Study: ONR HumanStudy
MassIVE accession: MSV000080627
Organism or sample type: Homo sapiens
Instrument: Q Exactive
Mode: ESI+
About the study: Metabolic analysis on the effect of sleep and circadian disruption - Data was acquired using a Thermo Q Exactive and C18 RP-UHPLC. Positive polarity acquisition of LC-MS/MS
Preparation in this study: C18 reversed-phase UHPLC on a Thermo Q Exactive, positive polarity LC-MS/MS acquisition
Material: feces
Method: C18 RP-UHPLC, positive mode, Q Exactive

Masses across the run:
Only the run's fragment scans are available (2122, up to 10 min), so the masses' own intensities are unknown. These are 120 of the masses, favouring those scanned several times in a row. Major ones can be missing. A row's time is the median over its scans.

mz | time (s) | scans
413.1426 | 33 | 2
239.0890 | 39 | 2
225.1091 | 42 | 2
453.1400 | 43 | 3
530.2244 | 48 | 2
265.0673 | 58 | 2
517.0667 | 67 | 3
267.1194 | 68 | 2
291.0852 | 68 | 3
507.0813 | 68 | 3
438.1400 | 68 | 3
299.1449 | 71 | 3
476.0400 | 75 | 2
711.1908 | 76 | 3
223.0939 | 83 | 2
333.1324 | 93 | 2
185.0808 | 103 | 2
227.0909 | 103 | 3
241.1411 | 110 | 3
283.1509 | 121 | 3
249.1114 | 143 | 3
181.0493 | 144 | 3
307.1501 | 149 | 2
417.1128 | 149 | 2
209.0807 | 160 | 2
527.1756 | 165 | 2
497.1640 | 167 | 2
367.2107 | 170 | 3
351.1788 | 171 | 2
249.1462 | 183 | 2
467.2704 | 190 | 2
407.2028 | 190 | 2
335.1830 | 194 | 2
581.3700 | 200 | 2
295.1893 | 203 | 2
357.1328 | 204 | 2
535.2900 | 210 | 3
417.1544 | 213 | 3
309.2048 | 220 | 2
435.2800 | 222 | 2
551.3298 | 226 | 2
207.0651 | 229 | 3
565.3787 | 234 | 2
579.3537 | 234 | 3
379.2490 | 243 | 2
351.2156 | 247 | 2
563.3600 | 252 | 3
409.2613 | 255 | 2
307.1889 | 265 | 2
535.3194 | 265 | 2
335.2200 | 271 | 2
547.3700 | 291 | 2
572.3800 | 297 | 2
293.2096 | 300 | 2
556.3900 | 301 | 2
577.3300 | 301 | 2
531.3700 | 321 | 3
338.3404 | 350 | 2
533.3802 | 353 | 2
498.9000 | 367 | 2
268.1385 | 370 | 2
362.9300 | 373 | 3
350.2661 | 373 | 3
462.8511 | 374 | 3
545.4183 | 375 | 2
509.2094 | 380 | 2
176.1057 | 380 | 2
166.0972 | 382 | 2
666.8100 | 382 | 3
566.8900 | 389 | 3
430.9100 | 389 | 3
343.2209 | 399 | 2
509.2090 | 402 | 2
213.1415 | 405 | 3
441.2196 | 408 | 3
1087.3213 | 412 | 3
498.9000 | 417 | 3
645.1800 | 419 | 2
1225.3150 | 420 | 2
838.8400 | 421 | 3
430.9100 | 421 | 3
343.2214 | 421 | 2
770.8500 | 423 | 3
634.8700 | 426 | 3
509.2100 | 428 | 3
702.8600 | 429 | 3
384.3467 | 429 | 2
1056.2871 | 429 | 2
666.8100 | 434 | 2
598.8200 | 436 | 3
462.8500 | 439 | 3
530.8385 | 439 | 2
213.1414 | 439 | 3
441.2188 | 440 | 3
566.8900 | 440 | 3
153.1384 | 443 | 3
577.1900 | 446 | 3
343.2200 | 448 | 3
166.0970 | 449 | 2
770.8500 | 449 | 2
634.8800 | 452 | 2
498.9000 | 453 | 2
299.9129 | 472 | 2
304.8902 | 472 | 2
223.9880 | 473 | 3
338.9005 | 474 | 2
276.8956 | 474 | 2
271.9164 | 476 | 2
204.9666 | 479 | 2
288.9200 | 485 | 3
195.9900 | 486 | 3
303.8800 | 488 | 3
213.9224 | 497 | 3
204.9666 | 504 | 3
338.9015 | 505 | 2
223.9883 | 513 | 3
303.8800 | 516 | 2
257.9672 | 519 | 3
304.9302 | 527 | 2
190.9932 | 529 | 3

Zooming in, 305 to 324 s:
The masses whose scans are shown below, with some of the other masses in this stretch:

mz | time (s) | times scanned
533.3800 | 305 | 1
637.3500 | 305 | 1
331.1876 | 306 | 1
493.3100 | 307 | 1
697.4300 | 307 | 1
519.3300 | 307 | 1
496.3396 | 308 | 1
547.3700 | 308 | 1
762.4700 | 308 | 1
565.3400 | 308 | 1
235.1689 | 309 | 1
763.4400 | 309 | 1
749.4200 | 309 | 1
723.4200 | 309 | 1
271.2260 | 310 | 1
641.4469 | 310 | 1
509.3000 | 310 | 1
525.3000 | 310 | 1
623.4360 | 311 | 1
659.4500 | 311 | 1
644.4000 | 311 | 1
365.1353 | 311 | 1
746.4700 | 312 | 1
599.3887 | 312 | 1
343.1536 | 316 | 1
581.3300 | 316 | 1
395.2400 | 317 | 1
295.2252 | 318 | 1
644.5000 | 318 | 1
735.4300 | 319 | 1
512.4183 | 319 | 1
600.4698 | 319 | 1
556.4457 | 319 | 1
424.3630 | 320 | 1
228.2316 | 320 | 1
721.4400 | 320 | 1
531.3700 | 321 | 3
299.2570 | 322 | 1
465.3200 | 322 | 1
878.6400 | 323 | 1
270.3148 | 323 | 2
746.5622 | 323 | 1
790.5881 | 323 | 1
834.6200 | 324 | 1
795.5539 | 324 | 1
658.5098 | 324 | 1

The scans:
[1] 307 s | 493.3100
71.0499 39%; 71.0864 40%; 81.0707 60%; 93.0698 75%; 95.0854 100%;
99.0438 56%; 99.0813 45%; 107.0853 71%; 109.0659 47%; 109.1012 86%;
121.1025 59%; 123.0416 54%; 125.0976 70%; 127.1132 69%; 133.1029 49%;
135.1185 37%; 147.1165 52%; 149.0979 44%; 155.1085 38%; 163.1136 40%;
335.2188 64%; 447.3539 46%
By mass alone: 147.1165 C11H15+, 109.1012 C8H13+, 109.0659 C7H9O+, 107.0853 C8H11+, 99.0813 C6H11O+, 95.0854 C7H11+, 93.0698 C7H9+, 81.0707 C6H9+, 71.0864 C5H11+, 71.0499 C4H7O+. No formula scored well. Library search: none.

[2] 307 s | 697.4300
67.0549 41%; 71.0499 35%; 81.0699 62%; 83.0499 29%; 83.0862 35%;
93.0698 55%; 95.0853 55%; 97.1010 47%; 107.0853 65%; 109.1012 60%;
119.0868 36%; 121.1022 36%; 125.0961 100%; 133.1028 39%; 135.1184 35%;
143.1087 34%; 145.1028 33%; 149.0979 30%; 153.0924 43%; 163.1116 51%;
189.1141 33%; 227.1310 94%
By mass alone: 121.1022 C9H13+, 109.1012 C8H13+, 107.0853 C8H11+, 97.1010 C7H13+, 95.0853 C7H11+, 93.0698 C7H9+, 83.0862 C6H11+, 83.0499 C5H7O+, 81.0699 C6H9+, 71.0499 C4H7O+, 67.0549 C5H7+. No formula scored well. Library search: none.

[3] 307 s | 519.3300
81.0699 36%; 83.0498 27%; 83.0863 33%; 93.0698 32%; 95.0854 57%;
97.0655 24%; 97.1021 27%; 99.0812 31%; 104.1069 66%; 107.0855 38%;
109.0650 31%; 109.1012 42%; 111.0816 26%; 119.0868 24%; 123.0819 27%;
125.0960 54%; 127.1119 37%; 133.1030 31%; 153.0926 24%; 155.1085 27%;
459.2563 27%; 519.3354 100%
Best ion formula, uncertain: C30H47O7+. The call may need more than this one scan.
Assigned peaks: 519.3354 C30H47O7+ (precursor); 127.1119 C8H15O+; 125.0960 C8H13O+; 111.0816 C7H11O+; 109.1012 C8H13+; 109.0650 C7H9O+; 107.0855 C8H11+; 99.0812 C6H11O+; 97.1021 C7H13+; 97.0655 C6H9O+; 95.0854 C7H11+; 93.0698 C7H9+; 83.0863 C6H11+; 83.0498 C5H7O+; 81.0699 C6H9+

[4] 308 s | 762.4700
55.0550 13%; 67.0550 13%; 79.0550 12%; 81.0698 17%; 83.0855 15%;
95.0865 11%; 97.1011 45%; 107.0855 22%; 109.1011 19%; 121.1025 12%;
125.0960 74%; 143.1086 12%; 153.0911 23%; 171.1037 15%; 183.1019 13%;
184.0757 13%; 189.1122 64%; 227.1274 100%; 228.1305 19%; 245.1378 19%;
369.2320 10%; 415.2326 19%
By mass alone: 109.1011 C8H13+, 107.0855 C8H11+, 97.1011 C7H13+, 95.0865 C7H11+, 83.0855 C6H11+, 81.0698 C6H9+, 79.0550 C6H7+, 67.0550 C5H7+, 55.0550 C4H7+. No formula scored well. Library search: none.

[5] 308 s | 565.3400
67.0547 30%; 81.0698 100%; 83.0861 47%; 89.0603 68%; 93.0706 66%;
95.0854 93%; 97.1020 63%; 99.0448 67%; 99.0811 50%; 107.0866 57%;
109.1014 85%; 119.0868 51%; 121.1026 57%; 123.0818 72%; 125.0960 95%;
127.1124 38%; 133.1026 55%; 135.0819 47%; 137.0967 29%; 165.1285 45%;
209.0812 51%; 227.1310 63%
By mass alone: 165.1285 C11H17O+, 137.0967 C9H13O+, 127.1124 C8H15O+, 109.1014 C8H13+, 107.0866 C8H11+, 99.0811 C6H11O+, 99.0448 C5H7O2+, 97.1020 C7H13+, 95.0854 C7H11+, 93.0706 C7H9+, 89.0603 C4H9O2+, 83.0861 C6H11+, 81.0698 C6H9+, 67.0547 C5H7+. Often a marker: 89.0603 (polyethylene glycol unit); isomers are possible. No formula scored well. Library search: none.

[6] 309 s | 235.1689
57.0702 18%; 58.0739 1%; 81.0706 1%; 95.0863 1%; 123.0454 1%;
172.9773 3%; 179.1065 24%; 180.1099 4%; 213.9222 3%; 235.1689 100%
[M+H]+ of C15H22O2, probably 3,5-Ditert-butyl-4-hydroxybenzaldehyde, CC(C)(C)c1cc(C=O)cc(C(C)(C)C)c1O.
Candidates for C15H22O2 [M+H]+, with the chance of each: 3,5-Ditert-butyl-4-hydroxybenzaldehyde, CC(C)(C)c1cc(C=O)cc(C(C)(C)C)c1O, p=0.86; 3,5-Di-tert-butylsalicylaldehyde, CC(C)(C)c1cc(C=O)c(O)c(C(C)(C)C)c1, p=0.06; other, p=0.08
Assigned peaks: 235.1689 C15H23O2+ (precursor); 179.1065 C11H15O2+ (loss of C4H8); 95.0863 C7H11+; 81.0706 C6H9+; 57.0702 C4H9+

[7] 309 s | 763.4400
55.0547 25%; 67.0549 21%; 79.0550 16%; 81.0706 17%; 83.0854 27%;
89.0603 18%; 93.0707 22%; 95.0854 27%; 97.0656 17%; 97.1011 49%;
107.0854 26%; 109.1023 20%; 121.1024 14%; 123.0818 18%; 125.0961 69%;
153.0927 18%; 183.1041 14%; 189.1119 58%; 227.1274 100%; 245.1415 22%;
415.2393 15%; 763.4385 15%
By mass alone: 121.1024 C9H13+, 109.1023 C8H13+, 107.0854 C8H11+, 97.1011 C7H13+, 97.0656 C6H9O+, 95.0854 C7H11+, 93.0707 C7H9+, 89.0603 C4H9O2+, 83.0854 C6H11+, 81.0706 C6H9+, 79.0550 C6H7+, 67.0549 C5H7+, 55.0547 C4H7+. Often a marker: 89.0603 (polyethylene glycol unit); isomers are possible. No formula scored well. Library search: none.

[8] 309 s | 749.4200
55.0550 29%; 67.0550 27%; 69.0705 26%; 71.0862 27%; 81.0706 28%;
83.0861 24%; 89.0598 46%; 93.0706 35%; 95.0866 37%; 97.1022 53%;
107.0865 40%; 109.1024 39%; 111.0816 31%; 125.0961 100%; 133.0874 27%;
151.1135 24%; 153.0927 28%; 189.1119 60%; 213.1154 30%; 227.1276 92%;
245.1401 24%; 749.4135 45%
By mass alone: 111.0816 C7H11O+, 109.1024 C8H13+, 107.0865 C8H11+, 97.1022 C7H13+, 95.0866 C7H11+, 93.0706 C7H9+, 89.0598 C4H9O2+, 83.0861 C6H11+, 81.0706 C6H9+, 71.0862 C5H11+, 69.0705 C5H9+, 67.0550 C5H7+, 55.0550 C4H7+. Often a marker: 89.0598 (polyethylene glycol unit); isomers are possible. No formula scored well. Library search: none.

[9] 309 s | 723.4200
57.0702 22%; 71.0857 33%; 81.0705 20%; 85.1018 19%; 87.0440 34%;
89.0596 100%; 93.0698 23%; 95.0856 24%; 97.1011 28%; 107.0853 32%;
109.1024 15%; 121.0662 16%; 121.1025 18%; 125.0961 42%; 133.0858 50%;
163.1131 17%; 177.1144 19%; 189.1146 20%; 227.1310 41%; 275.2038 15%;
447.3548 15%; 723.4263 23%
By mass alone: 109.1024 C8H13+, 107.0853 C8H11+, 97.1011 C7H13+, 95.0856 C7H11+, 93.0698 C7H9+, 89.0596 C4H9O2+, 87.0440 C4H7O2+, 85.1018 C6H13+, 81.0705 C6H9+, 71.0857 C5H11+, 57.0702 C4H9+. Often a marker: 89.0596 (polyethylene glycol unit); isomers are possible. No formula scored well. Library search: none.

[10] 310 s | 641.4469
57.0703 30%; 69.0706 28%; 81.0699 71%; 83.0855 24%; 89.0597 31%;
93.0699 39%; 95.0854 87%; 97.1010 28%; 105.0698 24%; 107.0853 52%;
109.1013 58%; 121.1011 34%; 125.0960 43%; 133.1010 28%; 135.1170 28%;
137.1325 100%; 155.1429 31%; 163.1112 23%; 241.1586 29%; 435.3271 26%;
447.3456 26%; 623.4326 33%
Neutral losses: H2O to 623.4326. Ranked ion formulas (unconfirmed): C32H65O12+, score 0.87. Top candidate: [M+H]+ of C32H64O12. Under C32H65O12+: assigned product ions: 623.4326 C32H63O11+, 241.1586 C17H21O+, 163.1112 C11H15O+, 155.1429 C10H19O+, 137.1325 C10H17+, 135.1170 C10H15+, 133.1010 C10H13+, 125.0960 C8H13O+, 121.1011 C9H13+, 109.1013 C8H13+, 107.0853 C8H11+, 105.0698 C8H9+, 97.1010 C7H13+, 95.0854 C7H11+, 93.0699 C7H9+, 89.0597 C4H9O2+, 83.0855 C6H11+, 81.0699 C6H9+, 69.0706 C5H9+, 57.0703 C4H9+. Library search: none.

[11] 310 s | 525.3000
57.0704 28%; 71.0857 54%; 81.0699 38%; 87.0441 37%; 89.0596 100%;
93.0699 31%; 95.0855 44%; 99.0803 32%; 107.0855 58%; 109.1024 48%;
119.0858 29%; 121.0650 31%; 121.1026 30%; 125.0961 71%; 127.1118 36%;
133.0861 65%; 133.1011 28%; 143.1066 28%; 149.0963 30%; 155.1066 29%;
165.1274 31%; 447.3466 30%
By mass alone: 133.1011 C10H13+, 119.0858 C9H11+, 109.1024 C8H13+, 107.0855 C8H11+, 95.0855 C7H11+, 93.0699 C7H9+, 89.0596 C4H9O2+, 87.0441 C4H7O2+, 81.0699 C6H9+, 71.0857 C5H11+, 57.0704 C4H9+. Often a marker: 89.0596 (polyethylene glycol unit); isomers are possible. No formula scored well. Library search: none.

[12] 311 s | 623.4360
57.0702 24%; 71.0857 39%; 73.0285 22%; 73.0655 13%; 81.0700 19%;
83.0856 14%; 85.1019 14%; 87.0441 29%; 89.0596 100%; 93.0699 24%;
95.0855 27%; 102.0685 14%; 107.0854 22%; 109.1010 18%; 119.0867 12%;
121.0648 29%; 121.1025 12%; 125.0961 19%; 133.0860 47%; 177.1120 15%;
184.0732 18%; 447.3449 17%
By mass alone: 119.0867 C9H11+, 109.1010 C8H13+, 107.0854 C8H11+, 95.0855 C7H11+, 93.0699 C7H9+, 89.0596 C4H9O2+, 87.0441 C4H7O2+, 85.1019 C6H13+, 83.0856 C6H11+, 81.0700 C6H9+, 73.0655 C4H9O+, 73.0285 C3H5O2+, 71.0857 C5H11+, 57.0702 C4H9+. Often a marker: 89.0596 (polyethylene glycol unit); isomers are possible. Ranked ion formulas (unconfirmed): C32H63O11+, score 0.15. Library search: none.

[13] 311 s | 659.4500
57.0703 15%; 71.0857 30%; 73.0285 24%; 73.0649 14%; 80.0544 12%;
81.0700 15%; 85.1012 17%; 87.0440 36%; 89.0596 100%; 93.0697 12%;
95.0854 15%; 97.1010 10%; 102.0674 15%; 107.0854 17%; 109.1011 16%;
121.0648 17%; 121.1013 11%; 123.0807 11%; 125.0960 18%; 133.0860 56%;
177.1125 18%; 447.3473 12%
By mass alone: 121.1013 C9H13+, 109.1011 C8H13+, 107.0854 C8H11+, 97.1010 C7H13+, 95.0854 C7H11+, 93.0697 C7H9+, 89.0596 C4H9O2+, 87.0440 C4H7O2+, 85.1012 C6H13+, 81.0700 C6H9+, 73.0285 C3H5O2+, 71.0857 C5H11+, 57.0703 C4H9+. Often a marker: 89.0596 (polyethylene glycol unit); isomers are possible. Ranked ion formulas (unconfirmed): C39H63O8+, score 0.19. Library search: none.

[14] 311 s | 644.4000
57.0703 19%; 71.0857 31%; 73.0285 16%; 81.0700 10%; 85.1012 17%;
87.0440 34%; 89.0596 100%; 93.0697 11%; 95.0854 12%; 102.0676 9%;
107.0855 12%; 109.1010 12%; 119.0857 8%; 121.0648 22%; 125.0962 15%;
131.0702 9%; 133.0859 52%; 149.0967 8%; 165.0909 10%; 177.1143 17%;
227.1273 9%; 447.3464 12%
By mass alone: 149.0967 C10H13O+, 119.0857 C9H11+, 109.1010 C8H13+, 107.0855 C8H11+, 95.0854 C7H11+, 93.0697 C7H9+, 89.0596 C4H9O2+, 87.0440 C4H7O2+, 85.1012 C6H13+, 81.0700 C6H9+, 73.0285 C3H5O2+, 71.0857 C5H11+, 57.0703 C4H9+. Often a marker: 89.0596 (polyethylene glycol unit); isomers are possible. Ranked ion formulas (unconfirmed): C33H58NO11+, score 0.14. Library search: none.

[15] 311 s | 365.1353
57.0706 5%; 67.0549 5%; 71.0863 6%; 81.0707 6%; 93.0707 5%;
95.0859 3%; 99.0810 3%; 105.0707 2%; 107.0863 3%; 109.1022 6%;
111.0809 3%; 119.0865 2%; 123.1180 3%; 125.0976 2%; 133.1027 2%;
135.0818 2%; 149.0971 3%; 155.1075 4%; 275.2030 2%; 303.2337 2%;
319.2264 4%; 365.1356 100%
Best ion formula, uncertain: C20H22NaO5+.
Assigned peaks: 365.1356 C20H22NaO5+ (precursor); 155.1075 C9H15O2+; 149.0971 C10H13O+; 123.1180 C9H15+; 119.0865 C9H11+; 111.0809 C7H11O+; 109.1022 C8H13+; 107.0863 C8H11+; 105.0707 C8H9+; 99.0810 C6H11O+; 95.0859 C7H11+; 93.0707 C7H9+; 81.0707 C6H9+; 71.0863 C5H11+; 67.0549 C5H7+; 57.0706 C4H9+

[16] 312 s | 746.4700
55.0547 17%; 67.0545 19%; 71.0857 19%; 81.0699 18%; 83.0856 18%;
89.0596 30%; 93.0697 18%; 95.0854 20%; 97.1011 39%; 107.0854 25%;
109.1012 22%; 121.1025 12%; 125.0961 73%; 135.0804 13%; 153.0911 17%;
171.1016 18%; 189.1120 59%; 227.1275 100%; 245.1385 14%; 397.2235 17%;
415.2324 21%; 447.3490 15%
Best ion formula, uncertain: C38H68NO13+. This ion alone may not settle the call.
Assigned peaks: 447.3490 C28H47O4+; 415.2324 C21H35O8+; 397.2235 C21H33O7+; 245.1385 C12H21O5+; 227.1275 C12H19O4+; 189.1120 C9H17O4+; 171.1016 C9H15O3+; 153.0911 C9H13O2+; 135.0804 C9H11O+; 125.0961 C8H13O+; 109.1012 C8H13+; 107.0854 C8H11+; 97.1011 C7H13+; 95.0854 C7H11+; 93.0697 C7H9+; 89.0596 C4H9O2+; 83.0856 C6H11+; 81.0699 C6H9+; 71.0857 C5H11+; 67.0545 C5H7+; 55.0547 C4H7+

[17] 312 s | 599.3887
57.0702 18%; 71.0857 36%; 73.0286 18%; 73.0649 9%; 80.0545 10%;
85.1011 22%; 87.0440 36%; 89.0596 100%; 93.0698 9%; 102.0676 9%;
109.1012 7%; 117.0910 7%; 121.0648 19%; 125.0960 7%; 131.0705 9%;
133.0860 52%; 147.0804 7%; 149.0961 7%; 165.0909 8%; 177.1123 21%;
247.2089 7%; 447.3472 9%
By mass alone: 109.1012 C8H13+, 93.0698 C7H9+, 89.0596 C4H9O2+, 87.0440 C4H7O2+, 85.1011 C6H13+, 73.0286 C3H5O2+, 71.0857 C5H11+, 57.0702 C4H9+. Often a marker: 89.0596 (polyethylene glycol unit); isomers are possible. No formula scored well. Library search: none.

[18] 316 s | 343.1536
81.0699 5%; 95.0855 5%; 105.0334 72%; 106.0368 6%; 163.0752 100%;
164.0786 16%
Tentatively Di(propylene glycol) dibenzoate, CC(COCC(C)OC(=O)c1ccccc1)OC(=O)c1ccccc1 (C20H22O5, [M+H]+).
Candidates for C20H22O5 [M+H]+, with the chance of each: Di(propylene glycol) dibenzoate, CC(COCC(C)OC(=O)c1ccccc1)OC(=O)c1ccccc1, p=0.60; 2-(2-benzoyloxypropoxy)propyl benzoate, CC(COC(=O)c1ccccc1)OCC(C)OC(=O)c1ccccc1, p=0.11; 3-(3-benzoyloxypropoxy)propyl benzoate, O=C(OCCCOCCCOC(=O)c1ccccc1)c1ccccc1, p=0.10; 2-(1-benzoyloxypropan-2-yloxy)propyl benzoate, CC(COC(=O)c1ccccc1)OC(C)COC(=O)c1ccccc1, p=0.09; other, p=0.10
Assigned peaks: 163.0752 C10H11O2+; 105.0334 C7H5O+; 95.0855 C7H11+; 81.0699 C6H9+

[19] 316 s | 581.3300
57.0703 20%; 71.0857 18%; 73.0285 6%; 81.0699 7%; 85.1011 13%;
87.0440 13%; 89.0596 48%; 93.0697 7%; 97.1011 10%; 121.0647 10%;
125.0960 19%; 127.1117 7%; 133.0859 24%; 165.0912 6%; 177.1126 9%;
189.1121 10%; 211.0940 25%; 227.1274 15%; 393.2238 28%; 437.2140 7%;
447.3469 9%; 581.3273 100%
Best ion formula, uncertain: C29H50NaO10+.
Assigned peaks: 581.3273 C29H50NaO10+ (precursor); 437.2140 C21H34NaO8+; 227.1274 C12H19O4+; 211.0940 C9H16NaO4+; 189.1121 C9H17O4+; 177.1126 C8H17O4+; 165.0912 C10H13O2+; 133.0859 C6H13O3+; 127.1117 C8H15O+; 125.0960 C8H13O+; 121.0647 C8H9O+; 97.1011 C7H13+; 93.0697 C7H9+; 89.0596 C4H9O2+; 87.0440 C4H7O2+; 85.1011 C6H13+; 81.0699 C6H9+; 73.0285 C3H5O2+; 71.0857 C5H11+; 57.0703 C4H9+

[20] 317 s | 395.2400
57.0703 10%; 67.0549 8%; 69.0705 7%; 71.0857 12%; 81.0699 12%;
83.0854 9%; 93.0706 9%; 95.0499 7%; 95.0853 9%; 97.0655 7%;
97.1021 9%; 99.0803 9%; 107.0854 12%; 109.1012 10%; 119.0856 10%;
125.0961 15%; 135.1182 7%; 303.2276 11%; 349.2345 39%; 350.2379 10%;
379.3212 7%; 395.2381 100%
Best ion formula, uncertain: C20H36NaO6+. This scan alone may not settle the call.
Assigned peaks: 395.2381 C20H36NaO6+ (precursor); 349.2345 C19H34NaO4+ (loss of CH2O2); 303.2276 C18H32NaO2+ (loss of C2H4O4); 125.0961 C8H13O+; 119.0856 C9H11+; 109.1012 C8H13+; 107.0854 C8H11+; 99.0803 C6H11O+; 97.1021 C7H13+; 97.0655 C6H9O+; 95.0853 C7H11+; 95.0499 C6H7O+; 93.0706 C7H9+; 83.0854 C6H11+; 81.0699 C6H9+; 71.0857 C5H11+; 69.0705 C5H9+; 67.0549 C5H7+; 57.0703 C4H9+

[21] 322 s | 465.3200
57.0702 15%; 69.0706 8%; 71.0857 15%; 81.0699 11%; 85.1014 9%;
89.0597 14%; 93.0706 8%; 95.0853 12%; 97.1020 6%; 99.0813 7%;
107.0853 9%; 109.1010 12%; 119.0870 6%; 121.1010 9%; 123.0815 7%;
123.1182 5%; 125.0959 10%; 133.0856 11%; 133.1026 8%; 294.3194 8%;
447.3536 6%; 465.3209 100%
Best formula C27H44O6 as [M+H]+; not identified further.
Assigned peaks: 465.3209 C27H45O6+ (precursor); 125.0959 C8H13O+; 123.0815 C8H11O+; 121.1010 C9H13+; 109.1010 C8H13+; 107.0853 C8H11+; 99.0813 C6H11O+; 97.1020 C7H13+; 95.0853 C7H11+; 93.0706 C7H9+; 85.1014 C6H13+; 81.0699 C6H9+; 71.0857 C5H11+; 69.0706 C5H9+; 57.0702 C4H9+

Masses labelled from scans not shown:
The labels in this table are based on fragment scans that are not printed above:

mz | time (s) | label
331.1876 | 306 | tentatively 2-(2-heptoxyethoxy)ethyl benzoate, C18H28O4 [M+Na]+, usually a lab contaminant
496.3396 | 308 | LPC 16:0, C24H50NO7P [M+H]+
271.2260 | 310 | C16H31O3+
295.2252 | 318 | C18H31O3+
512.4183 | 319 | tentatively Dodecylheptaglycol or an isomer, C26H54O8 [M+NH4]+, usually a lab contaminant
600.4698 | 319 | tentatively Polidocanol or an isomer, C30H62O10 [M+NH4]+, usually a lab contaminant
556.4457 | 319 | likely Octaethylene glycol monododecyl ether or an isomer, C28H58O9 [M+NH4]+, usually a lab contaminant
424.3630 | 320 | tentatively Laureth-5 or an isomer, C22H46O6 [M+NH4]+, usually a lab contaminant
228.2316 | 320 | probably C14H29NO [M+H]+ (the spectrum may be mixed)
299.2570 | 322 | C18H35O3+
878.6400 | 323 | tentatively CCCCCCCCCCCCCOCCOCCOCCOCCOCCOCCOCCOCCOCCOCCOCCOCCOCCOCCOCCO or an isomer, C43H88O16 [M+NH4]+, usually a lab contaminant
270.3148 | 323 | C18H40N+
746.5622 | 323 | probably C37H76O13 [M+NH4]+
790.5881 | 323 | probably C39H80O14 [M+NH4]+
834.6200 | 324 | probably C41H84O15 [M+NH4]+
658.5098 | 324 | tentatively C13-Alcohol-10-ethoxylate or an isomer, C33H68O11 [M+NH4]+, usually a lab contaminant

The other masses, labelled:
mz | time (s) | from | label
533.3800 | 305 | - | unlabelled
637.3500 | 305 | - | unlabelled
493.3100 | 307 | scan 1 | unlabelled
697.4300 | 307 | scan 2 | unlabelled
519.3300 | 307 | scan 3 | tentatively C30H47O7+
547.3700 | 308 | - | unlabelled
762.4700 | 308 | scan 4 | unlabelled
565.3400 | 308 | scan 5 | unlabelled
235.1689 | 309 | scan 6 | likely 3,5-Ditert-butyl-4-hydroxybenzaldehyde, C15H22O2 [M+H]+, usually a lab contaminant
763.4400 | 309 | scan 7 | unlabelled
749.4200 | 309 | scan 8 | unlabelled
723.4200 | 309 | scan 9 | unlabelled
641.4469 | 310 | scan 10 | unlabelled
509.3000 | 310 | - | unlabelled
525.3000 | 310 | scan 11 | unlabelled
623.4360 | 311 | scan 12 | unlabelled
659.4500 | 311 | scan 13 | unlabelled
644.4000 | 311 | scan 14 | unlabelled
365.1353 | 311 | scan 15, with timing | probably [M+Na]+ of the molecule that gives 343.1536 (tentatively Di(propylene glycol) dibenzoate), usually a lab contaminant
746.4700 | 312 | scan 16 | tentatively C38H68NO13+
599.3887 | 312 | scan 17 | unlabelled
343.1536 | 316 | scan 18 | tentatively Di(propylene glycol) dibenzoate, C20H22O5 [M+H]+, usually a lab contaminant
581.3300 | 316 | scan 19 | tentatively C29H50NaO10+
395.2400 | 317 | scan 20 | tentatively C20H36NaO6+
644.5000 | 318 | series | probably a PEG-type polymer or detergent, one of a series with steps of C2H4O
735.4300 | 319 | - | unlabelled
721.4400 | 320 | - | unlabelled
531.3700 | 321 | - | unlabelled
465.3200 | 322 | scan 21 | probably C27H44O6 [M+H]+
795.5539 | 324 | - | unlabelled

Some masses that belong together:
- At 316 s, 2 masses probably come from one molecule, tentatively Di(propylene glycol) dibenzoate (C20H22O5), usually a lab contaminant: 343.1536 [M+H]+ and 365.1353 [M+Na]+.